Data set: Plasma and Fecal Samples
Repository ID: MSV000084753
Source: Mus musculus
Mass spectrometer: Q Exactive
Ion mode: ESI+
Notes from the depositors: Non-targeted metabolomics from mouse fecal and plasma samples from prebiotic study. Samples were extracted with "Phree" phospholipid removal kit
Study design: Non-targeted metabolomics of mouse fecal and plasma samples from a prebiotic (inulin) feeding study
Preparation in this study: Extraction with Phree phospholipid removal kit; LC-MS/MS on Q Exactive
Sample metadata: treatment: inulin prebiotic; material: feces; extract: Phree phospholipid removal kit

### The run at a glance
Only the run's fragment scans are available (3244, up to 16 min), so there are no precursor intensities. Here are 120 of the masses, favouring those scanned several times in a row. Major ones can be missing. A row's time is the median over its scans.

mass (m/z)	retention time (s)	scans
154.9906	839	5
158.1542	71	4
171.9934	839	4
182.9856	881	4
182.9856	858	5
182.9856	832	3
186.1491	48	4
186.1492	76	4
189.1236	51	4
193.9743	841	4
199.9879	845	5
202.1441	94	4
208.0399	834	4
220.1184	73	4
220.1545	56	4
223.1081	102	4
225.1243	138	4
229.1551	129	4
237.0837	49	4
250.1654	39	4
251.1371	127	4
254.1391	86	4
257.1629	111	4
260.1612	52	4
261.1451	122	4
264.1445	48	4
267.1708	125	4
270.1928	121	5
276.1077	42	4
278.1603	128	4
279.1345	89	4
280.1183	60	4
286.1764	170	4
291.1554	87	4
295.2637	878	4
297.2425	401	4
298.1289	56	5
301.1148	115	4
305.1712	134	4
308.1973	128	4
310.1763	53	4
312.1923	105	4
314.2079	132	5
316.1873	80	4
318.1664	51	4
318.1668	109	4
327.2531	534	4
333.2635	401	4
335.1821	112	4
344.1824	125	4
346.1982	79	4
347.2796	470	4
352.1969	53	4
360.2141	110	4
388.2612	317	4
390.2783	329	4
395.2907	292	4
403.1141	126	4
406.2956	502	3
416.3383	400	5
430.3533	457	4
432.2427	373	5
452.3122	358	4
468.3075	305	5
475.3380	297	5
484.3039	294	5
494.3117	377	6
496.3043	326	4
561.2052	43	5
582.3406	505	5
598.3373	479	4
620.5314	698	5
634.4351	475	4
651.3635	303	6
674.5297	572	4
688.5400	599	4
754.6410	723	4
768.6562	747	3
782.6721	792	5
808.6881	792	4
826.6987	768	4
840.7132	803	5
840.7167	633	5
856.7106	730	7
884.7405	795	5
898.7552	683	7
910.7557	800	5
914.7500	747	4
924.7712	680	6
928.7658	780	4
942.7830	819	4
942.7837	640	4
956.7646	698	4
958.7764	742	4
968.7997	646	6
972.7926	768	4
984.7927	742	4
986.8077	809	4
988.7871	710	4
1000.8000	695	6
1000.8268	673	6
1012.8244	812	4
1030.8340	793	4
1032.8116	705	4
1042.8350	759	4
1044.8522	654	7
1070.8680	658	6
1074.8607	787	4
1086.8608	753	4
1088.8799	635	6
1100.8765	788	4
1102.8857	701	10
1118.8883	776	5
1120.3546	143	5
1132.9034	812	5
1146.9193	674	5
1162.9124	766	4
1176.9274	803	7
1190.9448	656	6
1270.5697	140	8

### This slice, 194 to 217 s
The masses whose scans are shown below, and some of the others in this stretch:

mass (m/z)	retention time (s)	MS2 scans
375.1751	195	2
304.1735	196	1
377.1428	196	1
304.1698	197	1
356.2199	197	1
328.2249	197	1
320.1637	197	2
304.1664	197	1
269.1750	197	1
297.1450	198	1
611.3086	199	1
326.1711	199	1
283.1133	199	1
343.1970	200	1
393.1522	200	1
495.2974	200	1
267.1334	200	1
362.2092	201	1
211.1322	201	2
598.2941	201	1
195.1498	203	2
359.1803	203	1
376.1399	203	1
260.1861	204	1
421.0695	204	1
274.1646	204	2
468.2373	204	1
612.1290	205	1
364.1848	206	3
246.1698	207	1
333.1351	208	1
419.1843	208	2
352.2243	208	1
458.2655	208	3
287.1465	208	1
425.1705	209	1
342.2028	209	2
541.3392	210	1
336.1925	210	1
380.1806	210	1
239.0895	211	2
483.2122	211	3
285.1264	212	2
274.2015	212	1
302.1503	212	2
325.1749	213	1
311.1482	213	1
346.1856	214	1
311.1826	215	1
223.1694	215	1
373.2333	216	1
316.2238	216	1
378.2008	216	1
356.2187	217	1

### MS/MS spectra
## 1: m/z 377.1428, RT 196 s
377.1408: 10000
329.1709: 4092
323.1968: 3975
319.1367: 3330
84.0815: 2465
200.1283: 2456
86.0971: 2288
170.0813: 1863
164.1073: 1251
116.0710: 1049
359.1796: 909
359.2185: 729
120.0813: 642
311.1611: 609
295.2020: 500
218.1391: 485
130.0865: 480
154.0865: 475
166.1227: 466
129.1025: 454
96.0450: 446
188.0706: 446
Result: By mass alone: 164.1073 C10H14NO+, 120.0813 C8H10N+, 116.0710 C5H10NO2+, 86.0971 C5H12N+, 84.0815 C5H10N+. Commonly read as 120.0813 (phenylalanine immonium), 86.0971 (leucine or isoleucine immonium), 84.0815 (lysine or pipecolate immonium), though other structures fit. No confident formula. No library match.

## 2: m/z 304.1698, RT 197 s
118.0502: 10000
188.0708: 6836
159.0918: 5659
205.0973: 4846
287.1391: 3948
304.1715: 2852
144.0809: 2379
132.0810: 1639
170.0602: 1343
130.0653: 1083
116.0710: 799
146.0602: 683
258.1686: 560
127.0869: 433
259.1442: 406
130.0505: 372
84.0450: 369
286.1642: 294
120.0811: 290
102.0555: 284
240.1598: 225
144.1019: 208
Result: By mass alone: 144.0809 C10H10N+, 132.0810 C9H10N+, 130.0653 C9H8N+, 118.0502 C4H8NO3+, 116.0710 C5H10NO2+. No confident formula. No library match.

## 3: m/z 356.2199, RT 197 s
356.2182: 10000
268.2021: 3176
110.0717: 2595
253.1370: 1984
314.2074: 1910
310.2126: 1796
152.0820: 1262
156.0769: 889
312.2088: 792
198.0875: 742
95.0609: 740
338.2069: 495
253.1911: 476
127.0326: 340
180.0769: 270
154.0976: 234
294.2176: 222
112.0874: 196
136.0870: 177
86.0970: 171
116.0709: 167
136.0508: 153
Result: Ion formula probably C17H30N3O5+.
Possible structures for C17H29N3O5 [M+H]+ (probability):
- N(alpha)-acetyl-N(tele)-(1,4-dihydroxynonan-3-yl)-histidine, CCCCCC(O)C(CCO)n1cnc(CC(NC(C)=O)C(=O)O)c1 41%
- other 59%

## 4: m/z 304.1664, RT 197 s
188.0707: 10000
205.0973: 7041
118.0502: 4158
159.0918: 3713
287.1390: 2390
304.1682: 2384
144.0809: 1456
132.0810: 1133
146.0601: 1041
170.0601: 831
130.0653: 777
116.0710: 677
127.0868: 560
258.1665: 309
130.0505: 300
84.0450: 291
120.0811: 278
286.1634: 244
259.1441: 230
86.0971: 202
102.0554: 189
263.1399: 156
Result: [M+H]+ of C16H21N3O3; probably Val-trp, CC(C)C(N)C(=O)NC(Cc1c[nH]c2ccccc12)C(=O)O or a near isomer. Likely class: Carboxylic acids and derivatives.
Possible structures for C16H21N3O3 [M+H]+ (probability):
- Val-trp, CC(C)C(N)C(=O)NC(Cc1c[nH]c2ccccc12)C(=O)O 25%
- tryptophylvaline, CC(C)C(NC(=O)C(N)Cc1c[nH]c2ccccc12)C(=O)O 9%
- other 66%

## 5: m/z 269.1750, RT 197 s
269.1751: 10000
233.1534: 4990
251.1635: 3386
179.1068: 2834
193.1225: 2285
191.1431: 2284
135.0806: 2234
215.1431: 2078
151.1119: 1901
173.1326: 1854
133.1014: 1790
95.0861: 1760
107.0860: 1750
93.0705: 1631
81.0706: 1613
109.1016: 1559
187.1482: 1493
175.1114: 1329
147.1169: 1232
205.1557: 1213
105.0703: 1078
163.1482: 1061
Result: Losses from the precursor: 2 H2O to 233.1534, 3 H2O to 215.1431. C15H25O4+; most likely C15H24O4 as [M+H]+. No structure assigned.
Possible structures for C15H24O4 [M+H]+ (probability):
- Deoxydihydro-artemisinin, CC1CCC2C(C)C(O)OC3OC4(C)CCC1C32O4 7%
- CC1CCC2C(C)COC3OC4(C)CCC1C32OO4 3%
- other 90%

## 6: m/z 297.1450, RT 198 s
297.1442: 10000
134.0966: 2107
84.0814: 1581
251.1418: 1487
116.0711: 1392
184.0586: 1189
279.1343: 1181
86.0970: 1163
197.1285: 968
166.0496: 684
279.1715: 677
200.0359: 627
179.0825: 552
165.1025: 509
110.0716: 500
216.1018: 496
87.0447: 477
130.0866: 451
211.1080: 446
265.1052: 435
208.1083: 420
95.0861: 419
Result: Losses from the precursor: H2O to 279.1343, C5H8O4 to 165.1025. By mass alone: 165.1025 C9H13N2O+, 134.0966 C9H12N+, 116.0711 C5H10NO2+, 86.0970 C5H12N+, 84.0814 C5H10N+. Commonly read as 86.0970 (leucine or isoleucine immonium), 84.0814 (lysine or pipecolate immonium), though other structures fit. No confident formula. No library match.

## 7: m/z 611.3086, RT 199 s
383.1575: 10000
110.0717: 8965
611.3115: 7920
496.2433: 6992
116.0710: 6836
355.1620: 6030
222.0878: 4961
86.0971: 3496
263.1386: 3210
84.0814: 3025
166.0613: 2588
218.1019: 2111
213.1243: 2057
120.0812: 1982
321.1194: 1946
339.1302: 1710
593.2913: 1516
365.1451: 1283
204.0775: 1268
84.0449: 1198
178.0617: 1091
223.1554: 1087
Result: By mass alone: 120.0812 C8H10N+, 116.0710 C5H10NO2+, 110.0717 C5H8N3+, 86.0971 C5H12N+, 84.0814 C5H10N+. Commonly read as 120.0812 (phenylalanine immonium), 110.0717 (histidine immonium), 86.0971 (leucine or isoleucine immonium), though other structures fit. No confident formula. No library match.

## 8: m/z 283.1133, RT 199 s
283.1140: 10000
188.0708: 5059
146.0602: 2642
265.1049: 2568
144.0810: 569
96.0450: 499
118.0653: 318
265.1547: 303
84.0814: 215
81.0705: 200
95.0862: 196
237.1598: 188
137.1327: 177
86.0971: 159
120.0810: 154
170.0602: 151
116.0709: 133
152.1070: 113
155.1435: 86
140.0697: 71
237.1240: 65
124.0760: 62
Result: By mass alone: 96.0450 C5H6NO+. No confident formula. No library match.

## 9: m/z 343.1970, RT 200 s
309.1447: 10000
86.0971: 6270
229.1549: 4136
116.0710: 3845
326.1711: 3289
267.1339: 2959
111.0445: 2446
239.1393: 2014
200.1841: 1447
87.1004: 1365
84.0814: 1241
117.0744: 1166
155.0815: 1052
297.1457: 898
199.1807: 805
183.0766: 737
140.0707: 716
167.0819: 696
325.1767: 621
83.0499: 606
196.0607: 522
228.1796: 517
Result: Losses from the precursor: NH3 to 326.1711. Ion formula probably C15H27N4O5+. Another ion of the same compound would help confirm this.

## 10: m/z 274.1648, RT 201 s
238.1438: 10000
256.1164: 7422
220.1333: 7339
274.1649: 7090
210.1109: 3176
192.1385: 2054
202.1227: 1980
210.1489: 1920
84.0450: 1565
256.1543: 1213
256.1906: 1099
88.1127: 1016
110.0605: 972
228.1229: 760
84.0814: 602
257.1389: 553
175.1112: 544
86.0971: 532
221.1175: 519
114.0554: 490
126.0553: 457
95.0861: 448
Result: C13H24NO5+; most likely C13H23NO5 as [M+H]+. No structure assigned.
Possible structures for C13H23NO5 [M+H]+ (probability):
- NC(CCC(=O)O)C(=O)CCCCCCCC(=O)O (in silico) 15%
- other 85%

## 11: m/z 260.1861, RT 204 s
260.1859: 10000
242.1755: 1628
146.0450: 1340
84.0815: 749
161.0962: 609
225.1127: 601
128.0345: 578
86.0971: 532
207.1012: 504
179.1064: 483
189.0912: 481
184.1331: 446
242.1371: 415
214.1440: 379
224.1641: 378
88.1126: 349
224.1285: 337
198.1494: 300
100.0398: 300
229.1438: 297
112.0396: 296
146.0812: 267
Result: Losses from the precursor: H2O to 242.1755, CH5N to 229.1438, C2H6O to 214.1440. Ion formula probably C13H26NO4+.

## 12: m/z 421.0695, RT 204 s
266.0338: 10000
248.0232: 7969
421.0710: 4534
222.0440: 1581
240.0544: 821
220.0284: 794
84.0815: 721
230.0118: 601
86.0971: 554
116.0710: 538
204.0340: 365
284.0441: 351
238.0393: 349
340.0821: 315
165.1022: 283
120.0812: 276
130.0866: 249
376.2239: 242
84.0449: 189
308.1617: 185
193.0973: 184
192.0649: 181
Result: By mass alone: 116.0710 C5H10NO2+, 86.0971 C5H12N+, 84.0815 C5H10N+. Candidate ion formulas, none certain: C18H17N2O8S+ 0.42. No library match.

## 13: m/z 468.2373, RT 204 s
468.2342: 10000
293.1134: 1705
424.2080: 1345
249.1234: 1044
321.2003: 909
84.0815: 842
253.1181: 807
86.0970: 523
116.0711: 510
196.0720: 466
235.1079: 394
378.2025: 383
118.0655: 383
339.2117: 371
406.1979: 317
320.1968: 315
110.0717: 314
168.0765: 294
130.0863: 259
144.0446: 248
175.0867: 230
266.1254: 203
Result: By mass alone: 118.0655 C8H8N+, 116.0711 C5H10NO2+, 110.0717 C5H8N3+, 86.0970 C5H12N+, 84.0815 C5H10N+. Commonly read as 110.0717 (histidine immonium), 86.0970 (leucine or isoleucine immonium), 84.0815 (lysine or pipecolate immonium), though other structures fit. Candidate ion formulas, none certain: C23H38N3O3S2+ 0.09. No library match.

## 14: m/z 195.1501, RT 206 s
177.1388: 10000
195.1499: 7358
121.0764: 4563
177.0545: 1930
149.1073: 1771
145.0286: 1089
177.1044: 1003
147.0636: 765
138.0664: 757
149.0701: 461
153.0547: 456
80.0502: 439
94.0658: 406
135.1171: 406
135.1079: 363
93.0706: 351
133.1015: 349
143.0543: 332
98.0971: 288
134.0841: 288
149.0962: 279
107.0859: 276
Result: The ion is C11H19N2O+. Likely class: Pyridines and derivatives.

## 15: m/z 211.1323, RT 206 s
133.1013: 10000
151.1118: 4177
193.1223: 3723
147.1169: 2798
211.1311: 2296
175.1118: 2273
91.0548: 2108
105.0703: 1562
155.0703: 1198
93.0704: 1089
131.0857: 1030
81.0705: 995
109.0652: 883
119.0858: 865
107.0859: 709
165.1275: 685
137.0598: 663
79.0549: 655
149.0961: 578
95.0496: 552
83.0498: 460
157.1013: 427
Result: [M+H]+, C12H18O3, CCC=CCC1C(=O)CCC1CC(=O)O, Jasmonic acid [level 2]

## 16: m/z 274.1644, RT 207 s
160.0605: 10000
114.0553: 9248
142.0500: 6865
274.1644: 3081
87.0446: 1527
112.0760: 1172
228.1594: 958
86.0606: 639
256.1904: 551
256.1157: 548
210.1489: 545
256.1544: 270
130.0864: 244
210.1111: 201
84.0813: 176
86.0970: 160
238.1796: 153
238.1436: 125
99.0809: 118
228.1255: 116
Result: C13H24NO5+; most likely C13H23NO5 as [M+H]+. No structure assigned.
Possible structures for C13H23NO5 [M+H]+ (probability):
- CCCCCC(=O)CC(NCCCC(=O)O)C(=O)O (in silico) 21%
- other 79%

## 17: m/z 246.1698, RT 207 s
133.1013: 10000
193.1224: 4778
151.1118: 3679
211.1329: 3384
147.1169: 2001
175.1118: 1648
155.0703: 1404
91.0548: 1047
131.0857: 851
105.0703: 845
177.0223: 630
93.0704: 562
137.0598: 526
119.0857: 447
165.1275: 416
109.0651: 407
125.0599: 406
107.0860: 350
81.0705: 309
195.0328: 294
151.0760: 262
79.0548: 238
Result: C12H24NO4+; most likely C12H20O4 as [M+NH4]+. No structure assigned.
Possible structures for C12H20O4 [M+NH4]+ (probability):
- 11-hydroxy-9,10-dihydrojasmonic acid, CC(O)CCCC1C(=O)CCC1CC(=O)O 19%
- 12-hydroxy-9,10-dihydrojasmonic acid, O=C(O)CC1CCC(=O)C1CCCCCO 3%
- other 78%

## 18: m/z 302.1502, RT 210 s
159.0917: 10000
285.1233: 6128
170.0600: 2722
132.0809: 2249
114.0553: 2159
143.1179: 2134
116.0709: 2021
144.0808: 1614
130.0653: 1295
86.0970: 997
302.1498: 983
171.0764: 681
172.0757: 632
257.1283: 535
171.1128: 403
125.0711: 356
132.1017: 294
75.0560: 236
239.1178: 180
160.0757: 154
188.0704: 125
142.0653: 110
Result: [M+H]+ of C16H19N3O3. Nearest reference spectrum trp-pro, O=C(O)C1CCCN1C(=O)C(N)Cc1c[nH]c2ccccc12; the fit is partial, so an isomer is as likely.

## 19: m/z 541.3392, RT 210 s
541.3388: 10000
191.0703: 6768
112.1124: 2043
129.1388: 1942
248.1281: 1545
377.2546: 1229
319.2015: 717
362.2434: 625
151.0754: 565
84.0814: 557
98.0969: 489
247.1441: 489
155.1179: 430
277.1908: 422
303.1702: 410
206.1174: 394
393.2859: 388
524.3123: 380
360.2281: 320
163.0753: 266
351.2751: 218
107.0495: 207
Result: C30H45N4O5+; most likely C30H44N4O5 as [M+H]+. No structure assigned.

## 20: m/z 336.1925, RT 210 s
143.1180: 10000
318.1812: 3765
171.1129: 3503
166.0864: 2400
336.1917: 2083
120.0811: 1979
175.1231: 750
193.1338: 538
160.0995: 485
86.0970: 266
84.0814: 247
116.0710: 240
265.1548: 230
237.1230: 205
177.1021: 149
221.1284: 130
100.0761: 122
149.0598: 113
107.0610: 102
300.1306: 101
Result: C17H26N3O4+; most likely C17H25N3O4 as [M+H]+. No structure assigned.
Possible structures for C17H25N3O4 [M+H]+ (probability):
- Gly-Leu-Phe, CC(C)CC(NC(=O)CN)C(=O)NC(Cc1ccccc1)C(=O)O 10%
- Leu-Gly-Phe, CC(C)CC(N)C(=O)NCC(=O)NC(Cc1ccccc1)C(=O)O 5%
- Val-Ala-Phe, CC(NC(=O)C(N)C(C)C)C(=O)NC(Cc1ccccc1)C(=O)O 4%
- other 81%

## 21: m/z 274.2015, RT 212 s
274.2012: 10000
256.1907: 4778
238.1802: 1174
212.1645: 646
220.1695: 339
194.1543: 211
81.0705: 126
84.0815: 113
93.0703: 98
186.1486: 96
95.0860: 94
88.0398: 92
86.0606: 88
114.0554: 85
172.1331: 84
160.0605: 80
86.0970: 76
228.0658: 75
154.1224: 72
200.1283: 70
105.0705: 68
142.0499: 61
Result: C14H28NO4+; most likely C14H27NO4 as [M+H]+. No structure assigned.

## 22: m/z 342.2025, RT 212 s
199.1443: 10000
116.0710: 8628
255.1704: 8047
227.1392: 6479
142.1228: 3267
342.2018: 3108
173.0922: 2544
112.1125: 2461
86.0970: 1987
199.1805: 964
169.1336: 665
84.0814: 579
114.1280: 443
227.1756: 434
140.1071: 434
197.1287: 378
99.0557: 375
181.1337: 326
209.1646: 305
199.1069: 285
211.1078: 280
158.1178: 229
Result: C16H28N3O5+; most likely C16H27N3O5 as [M+H]+. No structure assigned.

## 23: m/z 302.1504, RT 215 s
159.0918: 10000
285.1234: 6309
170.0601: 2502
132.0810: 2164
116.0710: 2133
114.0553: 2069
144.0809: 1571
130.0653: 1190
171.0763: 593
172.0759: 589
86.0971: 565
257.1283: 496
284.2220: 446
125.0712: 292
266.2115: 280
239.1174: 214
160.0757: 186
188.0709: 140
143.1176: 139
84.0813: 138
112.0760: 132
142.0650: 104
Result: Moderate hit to trp-pro, NC(Cc1c[nH]c2ccccc12)C(=O)N1CCCC1C(=O)O; C16H19N3O3 as [M+H]+. The formula is firmer than the structure. Belongs to Carboxylic acids and derivatives.

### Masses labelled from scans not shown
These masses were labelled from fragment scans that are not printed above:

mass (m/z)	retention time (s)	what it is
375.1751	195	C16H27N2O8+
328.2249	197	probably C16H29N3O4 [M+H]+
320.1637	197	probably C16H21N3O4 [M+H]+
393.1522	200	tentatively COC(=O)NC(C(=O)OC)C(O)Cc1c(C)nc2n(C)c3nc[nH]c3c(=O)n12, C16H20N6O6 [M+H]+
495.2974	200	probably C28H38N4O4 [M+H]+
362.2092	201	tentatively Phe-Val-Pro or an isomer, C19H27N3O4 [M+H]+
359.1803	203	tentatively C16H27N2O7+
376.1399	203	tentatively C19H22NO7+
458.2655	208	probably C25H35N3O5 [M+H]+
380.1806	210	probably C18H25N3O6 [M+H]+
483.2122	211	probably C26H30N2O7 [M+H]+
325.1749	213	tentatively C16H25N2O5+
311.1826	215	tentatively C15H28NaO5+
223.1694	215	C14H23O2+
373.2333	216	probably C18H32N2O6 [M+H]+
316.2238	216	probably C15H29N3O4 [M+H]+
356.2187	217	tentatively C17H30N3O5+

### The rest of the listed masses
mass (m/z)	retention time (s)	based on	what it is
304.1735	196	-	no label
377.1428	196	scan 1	no label
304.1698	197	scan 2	no label
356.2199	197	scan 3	tentatively C17H30N3O5+
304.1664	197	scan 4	likely Val-trp or an isomer, C16H21N3O3 [M+H]+
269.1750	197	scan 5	probably C15H24O4 [M+H]+
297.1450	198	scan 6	no label
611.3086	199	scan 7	no label
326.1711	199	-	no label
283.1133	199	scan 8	no label
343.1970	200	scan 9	tentatively C15H27N4O5+
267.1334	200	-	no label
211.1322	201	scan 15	putatively Jasmonic acid, C12H18O3 [M+H]+
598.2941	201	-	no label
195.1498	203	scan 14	C11H19N2O+
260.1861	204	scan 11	tentatively C13H26NO4+
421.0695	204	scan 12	no label
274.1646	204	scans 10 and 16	probably C13H23NO5 [M+H]+
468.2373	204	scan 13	no label
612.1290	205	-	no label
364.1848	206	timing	probably [M+Na]+ of the molecule that gives 342.2028 (C16H27N3O5)
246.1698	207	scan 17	probably C12H20O4 [M+NH4]+
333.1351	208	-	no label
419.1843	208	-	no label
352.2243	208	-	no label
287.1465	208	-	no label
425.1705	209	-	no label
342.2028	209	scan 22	probably C16H27N3O5 [M+H]+
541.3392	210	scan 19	probably C30H44N4O5 [M+H]+
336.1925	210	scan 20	probably C17H25N3O4 [M+H]+
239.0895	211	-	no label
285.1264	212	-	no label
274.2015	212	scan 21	probably C14H27NO4 [M+H]+
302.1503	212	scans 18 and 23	tentatively trp-pro or an isomer, C16H19N3O3 [M+H]+
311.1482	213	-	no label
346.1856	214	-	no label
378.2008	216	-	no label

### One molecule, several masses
- At 209 s, 2 masses probably come from one molecule, C16H27N3O5: 342.2028 [M+H]+ and 364.1848 [M+Na]+.